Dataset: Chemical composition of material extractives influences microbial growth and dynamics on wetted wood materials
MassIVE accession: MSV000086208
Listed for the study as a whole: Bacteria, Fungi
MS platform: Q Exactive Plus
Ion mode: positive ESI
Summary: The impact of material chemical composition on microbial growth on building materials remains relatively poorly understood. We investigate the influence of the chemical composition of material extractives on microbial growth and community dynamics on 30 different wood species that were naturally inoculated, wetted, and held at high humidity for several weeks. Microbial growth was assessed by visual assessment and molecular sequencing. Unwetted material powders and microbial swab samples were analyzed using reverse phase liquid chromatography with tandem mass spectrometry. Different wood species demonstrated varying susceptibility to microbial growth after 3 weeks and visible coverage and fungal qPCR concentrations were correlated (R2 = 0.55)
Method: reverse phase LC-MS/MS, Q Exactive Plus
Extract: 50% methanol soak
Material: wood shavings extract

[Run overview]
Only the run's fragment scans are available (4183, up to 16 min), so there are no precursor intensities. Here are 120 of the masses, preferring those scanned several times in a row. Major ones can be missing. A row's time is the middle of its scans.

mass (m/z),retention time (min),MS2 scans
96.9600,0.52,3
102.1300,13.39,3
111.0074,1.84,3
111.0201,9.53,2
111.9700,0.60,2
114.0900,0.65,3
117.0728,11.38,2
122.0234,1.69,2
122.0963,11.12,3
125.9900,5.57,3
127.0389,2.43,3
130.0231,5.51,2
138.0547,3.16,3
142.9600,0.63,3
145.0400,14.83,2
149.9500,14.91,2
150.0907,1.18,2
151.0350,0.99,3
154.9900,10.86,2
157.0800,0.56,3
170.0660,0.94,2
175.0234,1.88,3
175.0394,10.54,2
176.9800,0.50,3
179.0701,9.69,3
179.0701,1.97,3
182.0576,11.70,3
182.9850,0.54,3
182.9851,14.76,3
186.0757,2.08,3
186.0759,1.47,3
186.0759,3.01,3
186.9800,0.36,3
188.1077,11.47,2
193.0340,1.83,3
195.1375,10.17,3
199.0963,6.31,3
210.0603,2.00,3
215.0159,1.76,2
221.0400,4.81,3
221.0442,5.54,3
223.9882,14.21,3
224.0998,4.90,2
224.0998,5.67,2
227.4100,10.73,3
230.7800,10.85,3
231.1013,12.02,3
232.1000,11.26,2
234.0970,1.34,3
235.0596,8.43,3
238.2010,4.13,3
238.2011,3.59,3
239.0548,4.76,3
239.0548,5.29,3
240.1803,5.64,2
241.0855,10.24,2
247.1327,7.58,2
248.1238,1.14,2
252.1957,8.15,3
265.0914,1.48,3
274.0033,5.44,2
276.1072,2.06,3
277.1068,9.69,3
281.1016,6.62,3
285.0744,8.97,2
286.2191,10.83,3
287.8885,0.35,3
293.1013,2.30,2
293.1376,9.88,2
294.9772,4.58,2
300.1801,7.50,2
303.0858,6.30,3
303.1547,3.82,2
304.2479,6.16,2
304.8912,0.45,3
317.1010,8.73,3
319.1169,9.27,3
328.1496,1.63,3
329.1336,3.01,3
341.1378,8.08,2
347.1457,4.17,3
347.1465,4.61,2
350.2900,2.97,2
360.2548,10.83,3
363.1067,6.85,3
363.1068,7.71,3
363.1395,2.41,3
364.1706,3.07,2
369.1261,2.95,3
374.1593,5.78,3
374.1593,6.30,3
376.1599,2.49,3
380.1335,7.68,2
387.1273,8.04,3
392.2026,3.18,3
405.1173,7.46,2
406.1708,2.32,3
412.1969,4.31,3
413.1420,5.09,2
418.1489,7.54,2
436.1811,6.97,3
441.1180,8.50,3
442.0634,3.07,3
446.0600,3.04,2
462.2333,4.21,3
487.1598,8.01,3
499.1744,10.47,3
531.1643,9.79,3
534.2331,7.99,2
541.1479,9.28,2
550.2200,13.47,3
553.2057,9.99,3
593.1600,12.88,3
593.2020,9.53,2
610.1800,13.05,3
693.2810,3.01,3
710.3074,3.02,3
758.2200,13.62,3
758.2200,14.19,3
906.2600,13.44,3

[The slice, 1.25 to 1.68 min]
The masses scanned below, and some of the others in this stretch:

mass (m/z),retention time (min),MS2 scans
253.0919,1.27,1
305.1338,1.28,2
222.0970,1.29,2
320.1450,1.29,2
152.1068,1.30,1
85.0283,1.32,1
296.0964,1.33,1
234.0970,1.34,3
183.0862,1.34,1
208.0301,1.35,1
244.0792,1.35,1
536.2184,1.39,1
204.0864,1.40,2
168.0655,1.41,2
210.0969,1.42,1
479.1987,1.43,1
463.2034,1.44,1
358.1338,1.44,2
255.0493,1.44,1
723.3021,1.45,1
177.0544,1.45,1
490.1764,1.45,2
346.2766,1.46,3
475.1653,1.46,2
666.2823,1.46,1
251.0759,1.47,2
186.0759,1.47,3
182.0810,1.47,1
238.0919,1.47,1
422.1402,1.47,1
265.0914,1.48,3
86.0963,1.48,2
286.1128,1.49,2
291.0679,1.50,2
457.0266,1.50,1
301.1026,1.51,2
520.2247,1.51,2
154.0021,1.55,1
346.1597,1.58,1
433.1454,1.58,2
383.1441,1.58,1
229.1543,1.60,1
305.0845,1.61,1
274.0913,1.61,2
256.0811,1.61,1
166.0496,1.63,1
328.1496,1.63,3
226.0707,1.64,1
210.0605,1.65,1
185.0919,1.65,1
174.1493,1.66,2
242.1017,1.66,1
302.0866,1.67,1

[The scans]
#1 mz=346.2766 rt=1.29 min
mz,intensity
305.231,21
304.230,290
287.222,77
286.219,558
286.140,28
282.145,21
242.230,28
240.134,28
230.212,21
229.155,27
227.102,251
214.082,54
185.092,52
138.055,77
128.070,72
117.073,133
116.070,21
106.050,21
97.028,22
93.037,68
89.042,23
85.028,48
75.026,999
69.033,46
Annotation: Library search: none. Ranked ion formulas (unconfirmed): C19H40NO2S+ 0.16. Mass differences fit C3H6 to 304.230.

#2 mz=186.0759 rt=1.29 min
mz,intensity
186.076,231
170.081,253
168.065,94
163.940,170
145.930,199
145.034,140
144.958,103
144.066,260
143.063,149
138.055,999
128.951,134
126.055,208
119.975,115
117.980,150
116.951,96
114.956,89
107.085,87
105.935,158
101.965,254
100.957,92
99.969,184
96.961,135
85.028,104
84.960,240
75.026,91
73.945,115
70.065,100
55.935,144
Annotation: The ion is C8H12NO4+.

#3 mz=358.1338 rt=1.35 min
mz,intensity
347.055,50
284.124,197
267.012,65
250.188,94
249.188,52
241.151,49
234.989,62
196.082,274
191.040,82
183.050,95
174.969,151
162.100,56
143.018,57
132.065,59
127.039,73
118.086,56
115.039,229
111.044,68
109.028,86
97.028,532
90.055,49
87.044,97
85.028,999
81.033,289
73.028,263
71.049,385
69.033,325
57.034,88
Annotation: Best ion formula, uncertain: C12H24NO11+. This scan alone may not settle the call.
Peak formulas, by exact mass:
  57.034 = C3H5O+
  69.033 = C4H5O+
  71.049 = C4H7O+
  73.028 = C3H5O2+
  81.033 = C5H5O+
  85.028 = C4H5O2+
  87.044 = C4H7O2+
  97.028 = C5H5O2+
  109.028 = C6H5O2+
  111.044 = C6H7O2+
  115.039 = C5H7O3+
  127.039 = C6H7O3+
  183.050 = C5H11O7+ (C7H13NO4 lost)
  196.082 = C6H14NO6+ (C6H10O5 lost)

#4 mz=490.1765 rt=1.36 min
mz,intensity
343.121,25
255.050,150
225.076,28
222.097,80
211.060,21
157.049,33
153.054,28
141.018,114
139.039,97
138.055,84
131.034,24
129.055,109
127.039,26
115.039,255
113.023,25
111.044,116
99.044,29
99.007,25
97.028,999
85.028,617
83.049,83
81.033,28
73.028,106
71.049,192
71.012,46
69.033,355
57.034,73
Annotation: [M+NH4]+ of C17H28O15; a weak lead is CC1OC(OC2C(OC3C(O)OC(C(=O)O)C(O)C3O)OCC(O)C2O)C(O)C(O)C1O or something close to it.
Peak formulas, by exact mass:
  57.034 = C3H5O+
  69.033 = C4H5O+
  71.012 = C3H3O2+
  71.049 = C4H7O+
  73.028 = C3H5O2+
  83.049 = C5H7O+
  85.028 = C4H5O2+
  97.028 = C5H5O2+
  111.044 = C6H7O2+
  115.039 = C5H7O3+
  129.055 = C6H9O3+
  139.039 = C7H7O3+
  141.018 = C6H5O4+
  222.097 = C8H16NO6+
  255.050 = C11H11O7+
Candidates for C17H28O15 [M+NH4]+, with the chance of each:
  CC1OC(OC2C(OC3C(C(=O)O)OC(O)C(O)C3O)OCC(O)C2O)C(O)C(O)C1O: 7%
  CC1OC(OC2C(OC3C(O)OC(C(=O)O)C(O)C3O)OCC(O)C2O)C(O)C(O)C1O: 7%
  CC1OC(OC2C(OC3C(O)C(O)OC(C(=O)O)C3O)OCC(O)C2O)C(O)C(O)C1O: 6%
  other: 80%

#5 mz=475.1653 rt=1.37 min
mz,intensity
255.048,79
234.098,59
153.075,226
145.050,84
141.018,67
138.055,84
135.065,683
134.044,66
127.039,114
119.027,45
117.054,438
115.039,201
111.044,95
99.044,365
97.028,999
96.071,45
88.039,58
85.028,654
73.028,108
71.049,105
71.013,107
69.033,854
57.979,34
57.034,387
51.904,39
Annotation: The ion is C17H31O15+.
Peak formulas, by exact mass:
  57.034 = C3H5O+
  69.033 = C4H5O+
  71.013 = C3H3O2+
  71.049 = C4H7O+
  73.028 = C3H5O2+
  85.028 = C4H5O2+
  97.028 = C5H5O2+
  99.044 = C5H7O2+
  111.044 = C6H7O2+
  115.039 = C5H7O3+
  117.054 = C5H9O3+
  127.039 = C6H7O3+
  135.065 = C5H11O4+
  141.018 = C6H5O4+
  145.050 = C6H9O4+
  153.075 = C5H13O5+
  255.048 = C11H11O7+

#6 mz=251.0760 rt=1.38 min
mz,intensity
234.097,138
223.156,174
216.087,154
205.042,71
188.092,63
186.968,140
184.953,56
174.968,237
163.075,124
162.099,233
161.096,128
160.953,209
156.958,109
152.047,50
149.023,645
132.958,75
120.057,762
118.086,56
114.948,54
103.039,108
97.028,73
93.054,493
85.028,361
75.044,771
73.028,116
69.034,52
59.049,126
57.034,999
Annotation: Best ion formula, uncertain: C9H15O8+.
Peak formulas, by exact mass:
  57.034 = C3H5O+ (C6H10O7 lost)
  59.049 = C3H7O+ (C6H8O7 lost)
  69.034 = C4H5O+ (C5H10O7 lost)
  73.028 = C3H5O2+ (C6H10O6 lost)
  75.044 = C3H7O2+ (C6H8O6 lost)
  85.028 = C4H5O2+ (C5H10O6 lost)
  93.054 = C3H9O3+ (C6H6O5 lost)
  97.028 = C5H5O2+ (C4H10O6 lost)
  103.039 = C4H7O3+ (C5H8O5 lost)
  149.023 = C8H5O3+

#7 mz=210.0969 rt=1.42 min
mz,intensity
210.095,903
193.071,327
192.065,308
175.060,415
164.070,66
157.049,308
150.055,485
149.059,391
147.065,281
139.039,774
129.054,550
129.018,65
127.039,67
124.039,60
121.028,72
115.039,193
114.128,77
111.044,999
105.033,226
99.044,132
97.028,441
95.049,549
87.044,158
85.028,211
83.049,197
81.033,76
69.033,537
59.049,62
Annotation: [M+NH4]+ of C7H12O6; a weak lead is Quinic acid, O=C(O)C1(O)CC(O)C(O)C(O)C1 or something close to it.
Peak formulas, by exact mass:
  59.049 = C3H7O+ (C4H9NO5 lost)
  69.033 = C4H5O+
  81.033 = C5H5O+
  83.049 = C5H7O+
  85.028 = C4H5O2+
  87.044 = C4H7O2+ (C3H9NO4 lost)
  95.049 = C6H7O+
  97.028 = C5H5O2+
  99.044 = C5H7O2+
  111.044 = C6H7O2+
  115.039 = C5H7O3+
  121.028 = C7H5O2+
  127.039 = C6H7O3+
  129.018 = C5H5O4+
  129.054 = C6H9O3+
  139.039 = C7H7O3+
  147.065 = C6H11O4+ (CH5NO2 lost)
  157.049 = C7H9O4+ (2 H2O + NH3 lost)
  175.060 = C7H11O5+ (H2O + NH3 lost)
  193.071 = C7H13O6+ (NH3 lost)
  210.095 = precursor
Candidates for C7H12O6 [M+NH4]+, with the chance of each:
  Quinic acid, O=C(O)C1(O)CC(O)C(O)C(O)C1: 34%
  1,2,3,4-tetrahydroxycyclohexane-1-carboxylic acid, O=C(O)C1(O)CCC(O)C(O)C1O: 4%
  other: 62%

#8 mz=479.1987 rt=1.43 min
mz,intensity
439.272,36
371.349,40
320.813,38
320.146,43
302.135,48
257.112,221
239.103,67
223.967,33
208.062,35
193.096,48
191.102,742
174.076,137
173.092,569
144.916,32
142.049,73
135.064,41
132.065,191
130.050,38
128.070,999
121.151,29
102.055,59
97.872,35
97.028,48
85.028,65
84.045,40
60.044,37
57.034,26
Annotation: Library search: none. Ranked ion formulas (unconfirmed): C18H31N4O11+ 0.08. Fragments with one fitting formula: 132.065 C5H10NO3+, 102.055 C4H8NO2+, 85.028 C4H5O2+.

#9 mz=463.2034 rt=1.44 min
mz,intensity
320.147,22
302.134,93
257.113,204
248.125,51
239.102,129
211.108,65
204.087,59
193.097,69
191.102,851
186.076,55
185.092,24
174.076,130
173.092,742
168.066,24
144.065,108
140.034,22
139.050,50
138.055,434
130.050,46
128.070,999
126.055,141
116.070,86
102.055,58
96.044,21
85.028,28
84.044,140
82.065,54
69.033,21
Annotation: C18H31N4O10+; most likely C18H30N4O10 as [M+H]+. No structure assigned.
Peak formulas, by exact mass:
  82.065 = C5H8N+
  84.044 = C4H6NO+
  102.055 = C4H8NO2+
  116.070 = C5H10NO2+
  126.055 = C6H8NO2+
  128.070 = C6H10NO2+
  130.050 = C5H8NO3+
  138.055 = C7H8NO2+
  139.050 = C6H7N2O2+
  144.065 = C6H10NO3+
  173.092 = C7H13N2O3+
  174.076 = C7H12NO4+
  186.076 = C8H12NO4+
  191.102 = C7H15N2O4+
  193.097 = C10H13N2O2+
  204.087 = C8H14NO5+
  211.108 = C10H15N2O3+
  239.102 = C11H15N2O4+
  248.125 = C9H18N3O5+
  257.113 = C11H17N2O5+
  302.134 = C12H20N3O6+ (C6H11NO4 lost)
Candidates for C18H30N4O10 [M+H]+, with the chance of each:
  CC(O)C(=O)NC(C)C(=O)NC(CCC(=O)NC(CCCC(N)C(=O)O)C(=O)O)C(=O)O (in silico): 22%
  other: 78%

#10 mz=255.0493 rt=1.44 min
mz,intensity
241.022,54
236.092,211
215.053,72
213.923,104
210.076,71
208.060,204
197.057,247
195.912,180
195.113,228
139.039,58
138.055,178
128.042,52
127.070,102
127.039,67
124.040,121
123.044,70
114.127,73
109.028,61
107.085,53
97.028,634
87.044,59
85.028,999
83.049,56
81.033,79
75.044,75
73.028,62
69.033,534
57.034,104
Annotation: Best ion formula, uncertain: C11H11O7+.
Peak formulas, by exact mass:
  57.034 = C3H5O+ (C8H6O6 lost)
  69.033 = C4H5O+ (C7H6O6 lost)
  73.028 = C3H5O2+ (C8H6O5 lost)
  75.044 = C3H7O2+ (C8H4O5 lost)
  81.033 = C5H5O+ (C6H6O6 lost)
  83.049 = C5H7O+ (C6H4O6 lost)
  85.028 = C4H5O2+ (C7H6O5 lost)
  87.044 = C4H7O2+ (C7H4O5 lost)
  97.028 = C5H5O2+ (C6H6O5 lost)
  109.028 = C6H5O2+ (C5H6O5 lost)
  123.044 = C7H7O2+ (C4H4O5 lost)
  127.039 = C6H7O3+ (C5H4O4 lost)
  139.039 = C7H7O3+ (C4H4O4 lost)

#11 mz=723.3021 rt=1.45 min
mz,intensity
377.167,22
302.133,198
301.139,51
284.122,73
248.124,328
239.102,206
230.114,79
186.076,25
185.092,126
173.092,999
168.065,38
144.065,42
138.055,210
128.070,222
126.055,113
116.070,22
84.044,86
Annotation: Best ion formula, uncertain: C28H47N6O16+.
Peak formulas, by exact mass:
  84.044 = C4H6NO+
  126.055 = C6H8NO2+
  128.070 = C6H10NO2+
  138.055 = C7H8NO2+
  144.065 = C6H10NO3+
  173.092 = C7H13N2O3+
  185.092 = C8H13N2O3+
  230.114 = C9H16N3O4+
  248.124 = C9H18N3O5+
  302.133 = C12H20N3O6+

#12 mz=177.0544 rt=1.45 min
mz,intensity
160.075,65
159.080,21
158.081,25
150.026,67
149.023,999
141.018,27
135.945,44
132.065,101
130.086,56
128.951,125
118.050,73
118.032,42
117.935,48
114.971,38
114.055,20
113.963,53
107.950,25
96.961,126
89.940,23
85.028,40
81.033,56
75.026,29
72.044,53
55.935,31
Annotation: [M+H-H2O]+ of C10H10O4; best candidate, uncertain: Monoethyl phthalate, CCOC(=O)c1ccccc1C(=O)O.
Peak formulas, by exact mass:
  81.033 = C5H5O+ (C5H4O2 lost)
  149.023 = C8H5O3+ (C2H4 lost)
Candidates for C10H10O4 [M+H-H2O]+, with the chance of each:
  Monoethyl phthalate, CCOC(=O)c1ccccc1C(=O)O: 50%
  other: 50%

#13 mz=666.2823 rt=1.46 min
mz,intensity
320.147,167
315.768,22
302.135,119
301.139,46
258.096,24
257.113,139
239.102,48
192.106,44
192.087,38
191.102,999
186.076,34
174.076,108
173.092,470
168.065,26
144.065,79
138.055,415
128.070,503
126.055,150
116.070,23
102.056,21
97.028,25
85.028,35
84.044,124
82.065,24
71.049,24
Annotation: [M+H]+ of C26H43N5O15; a weak lead is CC(=O)NC1C(O)OC(CO)C(O)C1OC(C)C(=O)NC(C)C(=O)NC(CCC(=O)NC(CCCC(N)C(=O)O)C(=O)O)C(=O)O or something close to it. Likely class: Saccharolipids.
Peak formulas, by exact mass:
  84.044 = C4H6NO+
  126.055 = C6H8NO2+
  128.070 = C6H10NO2+
  138.055 = C7H8NO2+
  144.065 = C6H10NO3+
  173.092 = C7H13N2O3+
  191.102 = C7H15N2O4+
  239.102 = C11H15N2O4+
  257.113 = C11H17N2O5+
  301.139 = C13H21N2O6+
  302.135 = C12H20N3O6+

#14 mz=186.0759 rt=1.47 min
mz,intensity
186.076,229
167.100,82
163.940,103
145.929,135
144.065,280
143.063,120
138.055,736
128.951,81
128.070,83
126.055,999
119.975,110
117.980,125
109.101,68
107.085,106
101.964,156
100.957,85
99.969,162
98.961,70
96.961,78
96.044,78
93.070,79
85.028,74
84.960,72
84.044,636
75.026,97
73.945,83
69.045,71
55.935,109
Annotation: C8H12NO4+; most likely C8H11NO4 as [M+H]+. No structure assigned.
Peak formulas, by exact mass:
  84.044 = C4H6NO+ (C4H6O3 lost)
  85.028 = C4H5O2+ (C4H7NO2 lost)
  93.070 = C7H9+ (CH3NO4 lost)
  96.044 = C5H6NO+ (C3H6O3 lost)
  126.055 = C6H8NO2+ (C2H4O2 lost)
  128.070 = C6H10NO2+ (C2H2O2 lost)
  138.055 = C7H8NO2+ (CH4O2 lost)
  144.065 = C6H10NO3+ (C2H2O lost)
  186.076 = precursor

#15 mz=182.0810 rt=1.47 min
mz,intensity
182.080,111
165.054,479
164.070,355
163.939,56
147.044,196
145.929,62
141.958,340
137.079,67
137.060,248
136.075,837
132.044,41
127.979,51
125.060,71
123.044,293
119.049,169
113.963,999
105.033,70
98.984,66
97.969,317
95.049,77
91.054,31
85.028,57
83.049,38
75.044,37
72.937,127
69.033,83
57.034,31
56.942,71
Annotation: The ion is C9H12NO3+. Likely class: Carboxylic acids and derivatives.
Peak formulas, by exact mass:
  69.033 = C4H5O+ (C5H7NO2 lost)
  85.028 = C4H5O2+ (C5H7NO lost)
  95.049 = C6H7O+ (C3H5NO2 lost)
  105.033 = C7H5O+ (C2H7NO2 lost)
  119.049 = C8H7O+ (CH5NO2 lost)
  123.044 = C7H7O2+ (C2H5NO lost)
  125.060 = C7H9O2+ (C2H3NO lost)
  132.044 = C8H6NO+
  136.075 = C8H10NO+ (CH2O2 lost)
  137.060 = C8H9O2+ (CH3NO lost)
  147.044 = C9H7O2+ (H2O + NH3 lost)
  164.070 = C9H10NO2+ (H2O lost)
  165.054 = C9H9O3+ (NH3 lost)
  182.080 = precursor

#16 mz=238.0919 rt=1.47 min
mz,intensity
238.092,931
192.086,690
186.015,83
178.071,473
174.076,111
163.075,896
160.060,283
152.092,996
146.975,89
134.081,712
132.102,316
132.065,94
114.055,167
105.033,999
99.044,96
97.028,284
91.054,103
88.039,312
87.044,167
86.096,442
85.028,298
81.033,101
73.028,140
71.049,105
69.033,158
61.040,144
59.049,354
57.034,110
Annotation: Best ion formula, uncertain: C8H16NO7+.
Peak formulas, by exact mass:
  57.034 = C3H5O+ (C5H11NO6 lost)
  59.049 = C3H7O+ (C5H9NO6 lost)
  69.033 = C4H5O+ (C4H11NO6 lost)
  71.049 = C4H7O+ (C4H9NO6 lost)
  73.028 = C3H5O2+ (C5H11NO5 lost)
  81.033 = C5H5O+
  85.028 = C4H5O2+ (C4H11NO5 lost)
  86.096 = C5H12N+ (C3H4O7 lost)
  87.044 = C4H7O2+ (C4H9NO5 lost)
  88.039 = C3H6NO2+ (C5H10O5 lost)
  91.054 = C7H7+
  97.028 = C5H5O2+
  99.044 = C5H7O2+ (C3H9NO5 lost)
  105.033 = C7H5O+
  114.055 = C5H8NO2+ (C3H8O5 lost)
  132.065 = C5H10NO3+ (C3H6O4 lost)
  132.102 = C6H14NO2+ (C2H2O5 lost)
  134.081 = C5H12NO3+ (C3H4O4 lost)
  152.092 = C5H14NO4+ (C3H2O3 lost)
  160.060 = C6H10NO4+ (C2H6O3 lost)
  174.076 = C7H12NO4+ (CH2O2 + H2O lost)
  178.071 = C6H12NO5+ (C2H4O2 lost)
  192.086 = C7H14NO5+ (CH2O2 lost)
  238.092 = precursor

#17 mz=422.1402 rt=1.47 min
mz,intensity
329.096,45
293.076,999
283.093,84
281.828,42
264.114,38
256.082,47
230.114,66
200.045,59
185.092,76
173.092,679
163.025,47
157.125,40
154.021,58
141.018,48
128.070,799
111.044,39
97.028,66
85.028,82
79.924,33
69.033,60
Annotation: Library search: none. Ranked ion formulas (unconfirmed): C15H24N3O11+ 0.25.

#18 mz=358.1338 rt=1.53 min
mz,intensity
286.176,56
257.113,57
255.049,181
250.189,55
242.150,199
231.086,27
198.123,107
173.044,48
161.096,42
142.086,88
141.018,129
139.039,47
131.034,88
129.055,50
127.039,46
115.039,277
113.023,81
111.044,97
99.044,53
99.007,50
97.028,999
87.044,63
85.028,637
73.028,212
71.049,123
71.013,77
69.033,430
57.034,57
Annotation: C12H24NO11+; most likely C12H20O11 as [M+NH4]+. No structure assigned.
Peak formulas, by exact mass:
  57.034 = C3H5O+
  69.033 = C4H5O+
  71.013 = C3H3O2+
  71.049 = C4H7O+
  73.028 = C3H5O2+
  85.028 = C4H5O2+
  87.044 = C4H7O2+
  97.028 = C5H5O2+
  99.007 = C4H3O3+
  99.044 = C5H7O2+
  111.044 = C6H7O2+
  113.023 = C5H5O3+
  115.039 = C5H7O3+
  127.039 = C6H7O3+
  129.055 = C6H9O3+
  131.034 = C5H7O4+
  139.039 = C7H7O3+
  141.018 = C6H5O4+
  161.096 = C11H13O+
  173.044 = C7H9O5+
  255.049 = C11H11O7+

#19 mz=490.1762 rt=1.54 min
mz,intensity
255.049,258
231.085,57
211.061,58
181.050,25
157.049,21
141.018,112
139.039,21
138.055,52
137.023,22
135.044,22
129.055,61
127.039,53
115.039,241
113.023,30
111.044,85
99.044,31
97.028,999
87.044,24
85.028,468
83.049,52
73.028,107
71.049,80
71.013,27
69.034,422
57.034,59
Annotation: [M+NH4]+ of C17H28O15; a weak lead is CC1OC(OC2C(OC3C(O)OC(C(=O)O)C(O)C3O)OCC(O)C2O)C(O)C(O)C1O or something close to it. Likely class: Organooxygen compounds.
Peak formulas, by exact mass:
  57.034 = C3H5O+
  69.034 = C4H5O+
  71.049 = C4H7O+
  73.028 = C3H5O2+
  83.049 = C5H7O+
  85.028 = C4H5O2+
  97.028 = C5H5O2+
  111.044 = C6H7O2+
  115.039 = C5H7O3+
  127.039 = C6H7O3+
  129.055 = C6H9O3+
  141.018 = C6H5O4+
  211.061 = C10H11O5+
  231.085 = C10H15O6+
  255.049 = C11H11O7+
Candidates for C17H28O15 [M+NH4]+, with the chance of each:
  CC1OC(OC2C(OC3C(C(=O)O)OC(O)C(O)C3O)OCC(O)C2O)C(O)C(O)C1O: 7%
  CC1OC(OC2C(OC3C(O)OC(C(=O)O)C(O)C3O)OCC(O)C2O)C(O)C(O)C1O: 7%
  CC1OC(OC2C(OC3C(O)C(O)OC(C(=O)O)C3O)OCC(O)C2O)C(O)C(O)C1O: 6%
  other: 80%

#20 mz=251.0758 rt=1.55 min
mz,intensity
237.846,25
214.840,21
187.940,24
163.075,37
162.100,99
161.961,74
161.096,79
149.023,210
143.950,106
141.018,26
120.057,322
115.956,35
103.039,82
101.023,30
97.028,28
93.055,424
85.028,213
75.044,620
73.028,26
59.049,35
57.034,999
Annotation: C9H15O8+; most likely C9H14O8 as [M+H]+. No structure assigned.
Peak formulas, by exact mass:
  57.034 = C3H5O+ (C6H10O7 lost)
  75.044 = C3H7O2+ (C6H8O6 lost)
  85.028 = C4H5O2+ (C5H10O6 lost)
  93.055 = C3H9O3+ (C6H6O5 lost)
  103.039 = C4H7O3+ (C5H8O5 lost)
  149.023 = C8H5O3+
Candidates for C9H14O8 [M+H]+, with the chance of each:
  O=C1OC(C(O)CO)C(OCC(O)CO)=C1O: 17%
  O=C1OC(C(O)CO)C(O)=C1OCC(O)CO: 17%
  CC(O)COOC1=C(O)C(=O)OC1C(O)CO: 3%
  other: 63%

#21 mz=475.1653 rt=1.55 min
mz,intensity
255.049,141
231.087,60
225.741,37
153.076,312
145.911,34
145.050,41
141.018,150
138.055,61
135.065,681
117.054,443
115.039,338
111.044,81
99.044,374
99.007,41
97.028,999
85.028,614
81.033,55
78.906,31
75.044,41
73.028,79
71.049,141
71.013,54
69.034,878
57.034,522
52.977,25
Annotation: The ion is C17H31O15+.
Peak formulas, by exact mass:
  57.034 = C3H5O+
  69.034 = C4H5O+
  71.013 = C3H3O2+
  71.049 = C4H7O+
  73.028 = C3H5O2+
  75.044 = C3H7O2+
  81.033 = C5H5O+
  85.028 = C4H5O2+
  97.028 = C5H5O2+
  99.007 = C4H3O3+
  99.044 = C5H7O2+
  111.044 = C6H7O2+
  115.039 = C5H7O3+
  117.054 = C5H9O3+
  135.065 = C5H11O4+
  141.018 = C6H5O4+
  145.050 = C6H9O4+
  153.076 = C5H13O5+
  231.087 = C10H15O6+
  255.049 = C11H11O7+

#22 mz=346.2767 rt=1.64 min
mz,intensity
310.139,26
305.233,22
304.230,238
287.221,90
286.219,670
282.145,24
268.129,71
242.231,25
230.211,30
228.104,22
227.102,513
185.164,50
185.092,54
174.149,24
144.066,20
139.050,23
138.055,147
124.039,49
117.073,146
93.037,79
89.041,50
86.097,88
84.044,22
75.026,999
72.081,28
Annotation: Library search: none. No formula scored well. Mass differences fit C3H6 to 304.230. Fragments with one fitting formula: 86.097 C5H12N+.

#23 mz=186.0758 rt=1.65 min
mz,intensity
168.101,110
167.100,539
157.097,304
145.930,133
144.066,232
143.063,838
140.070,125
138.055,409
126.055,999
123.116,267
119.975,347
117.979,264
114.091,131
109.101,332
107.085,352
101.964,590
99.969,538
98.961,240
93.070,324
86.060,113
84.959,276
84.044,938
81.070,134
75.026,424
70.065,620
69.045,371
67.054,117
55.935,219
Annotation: C8H12NO4+; most likely C8H11NO4 as [M+H]+. No structure assigned.

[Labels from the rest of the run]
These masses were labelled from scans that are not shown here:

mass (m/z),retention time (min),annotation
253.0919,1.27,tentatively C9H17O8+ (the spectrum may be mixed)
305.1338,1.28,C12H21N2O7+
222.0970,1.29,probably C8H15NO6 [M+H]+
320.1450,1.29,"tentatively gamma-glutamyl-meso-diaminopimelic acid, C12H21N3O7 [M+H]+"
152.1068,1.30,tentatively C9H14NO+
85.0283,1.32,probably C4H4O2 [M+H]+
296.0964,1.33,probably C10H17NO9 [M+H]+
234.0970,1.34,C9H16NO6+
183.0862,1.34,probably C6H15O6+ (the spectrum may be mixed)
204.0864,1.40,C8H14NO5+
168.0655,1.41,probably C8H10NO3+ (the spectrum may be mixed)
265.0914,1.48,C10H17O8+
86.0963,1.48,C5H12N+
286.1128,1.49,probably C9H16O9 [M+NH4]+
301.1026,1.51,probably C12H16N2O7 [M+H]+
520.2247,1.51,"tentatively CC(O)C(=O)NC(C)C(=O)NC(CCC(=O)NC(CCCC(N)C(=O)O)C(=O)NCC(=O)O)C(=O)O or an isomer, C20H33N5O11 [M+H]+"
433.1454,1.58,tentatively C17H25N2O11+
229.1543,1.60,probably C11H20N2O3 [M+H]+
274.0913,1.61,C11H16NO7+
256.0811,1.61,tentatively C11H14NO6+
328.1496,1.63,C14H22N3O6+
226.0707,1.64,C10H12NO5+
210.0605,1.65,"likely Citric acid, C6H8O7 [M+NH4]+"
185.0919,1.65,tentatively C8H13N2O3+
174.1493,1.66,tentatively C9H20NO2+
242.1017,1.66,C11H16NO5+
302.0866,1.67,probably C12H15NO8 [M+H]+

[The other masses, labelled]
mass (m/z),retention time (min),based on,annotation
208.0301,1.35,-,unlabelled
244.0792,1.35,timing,probably [M+Na]+ of the molecule that gives 222.0970 (C8H15NO6)
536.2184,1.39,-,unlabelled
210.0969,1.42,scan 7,"tentatively Quinic acid or an isomer, C7H12O6 [M+NH4]+"
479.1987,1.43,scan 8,unlabelled
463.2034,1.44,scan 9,probably C18H30N4O10 [M+H]+
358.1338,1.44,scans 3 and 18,probably C12H20O11 [M+NH4]+
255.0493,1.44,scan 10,tentatively C11H11O7+
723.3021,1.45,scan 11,tentatively C28H47N6O16+
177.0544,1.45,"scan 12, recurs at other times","tentatively Monoethyl phthalate, C10H10O4 [M+H-H2O]+, usually a lab contaminant (perhaps background, or a peak's tail)"
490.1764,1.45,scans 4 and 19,"tentatively CC1OC(OC2C(OC3C(O)OC(C(=O)O)C(O)C3O)OCC(O)C2O)C(O)C(O)C1O or an isomer, C17H28O15 [M+NH4]+"
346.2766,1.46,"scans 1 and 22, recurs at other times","unlabelled (perhaps background, or a peak's tail)"
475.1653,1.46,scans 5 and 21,C17H31O15+
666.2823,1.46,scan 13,"tentatively CC(=O)NC1C(O)OC(CO)C(O)C1OC(C)C(=O)NC(C)C(=O)NC(CCC(=O)NC(CCCC(N)C(=O)O)C(=O)O)C(=O)O or an isomer, C26H43N5O15 [M+H]+"
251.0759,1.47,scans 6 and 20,probably C9H14O8 [M+H]+
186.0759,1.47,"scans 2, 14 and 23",probably C8H11NO4 [M+H]+
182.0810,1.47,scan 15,C9H12NO3+
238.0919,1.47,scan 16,tentatively C8H16NO7+
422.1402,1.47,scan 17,unlabelled
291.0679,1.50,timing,probably [M+Na]+ of the molecule that gives 286.1128 (C9H16O9)
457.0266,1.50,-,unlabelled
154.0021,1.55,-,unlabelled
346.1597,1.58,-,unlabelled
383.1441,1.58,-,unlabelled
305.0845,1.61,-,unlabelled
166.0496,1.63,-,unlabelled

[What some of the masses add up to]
- At 1.29 min, 2 masses probably come from one molecule, C8H15NO6: 222.0970 [M+H]+ and 244.0792 [M+Na]+.
- At 1.49 min, 2 masses probably come from one molecule, C9H16O9: 286.1128 [M+NH4]+ and 291.0679 [M+Na]+.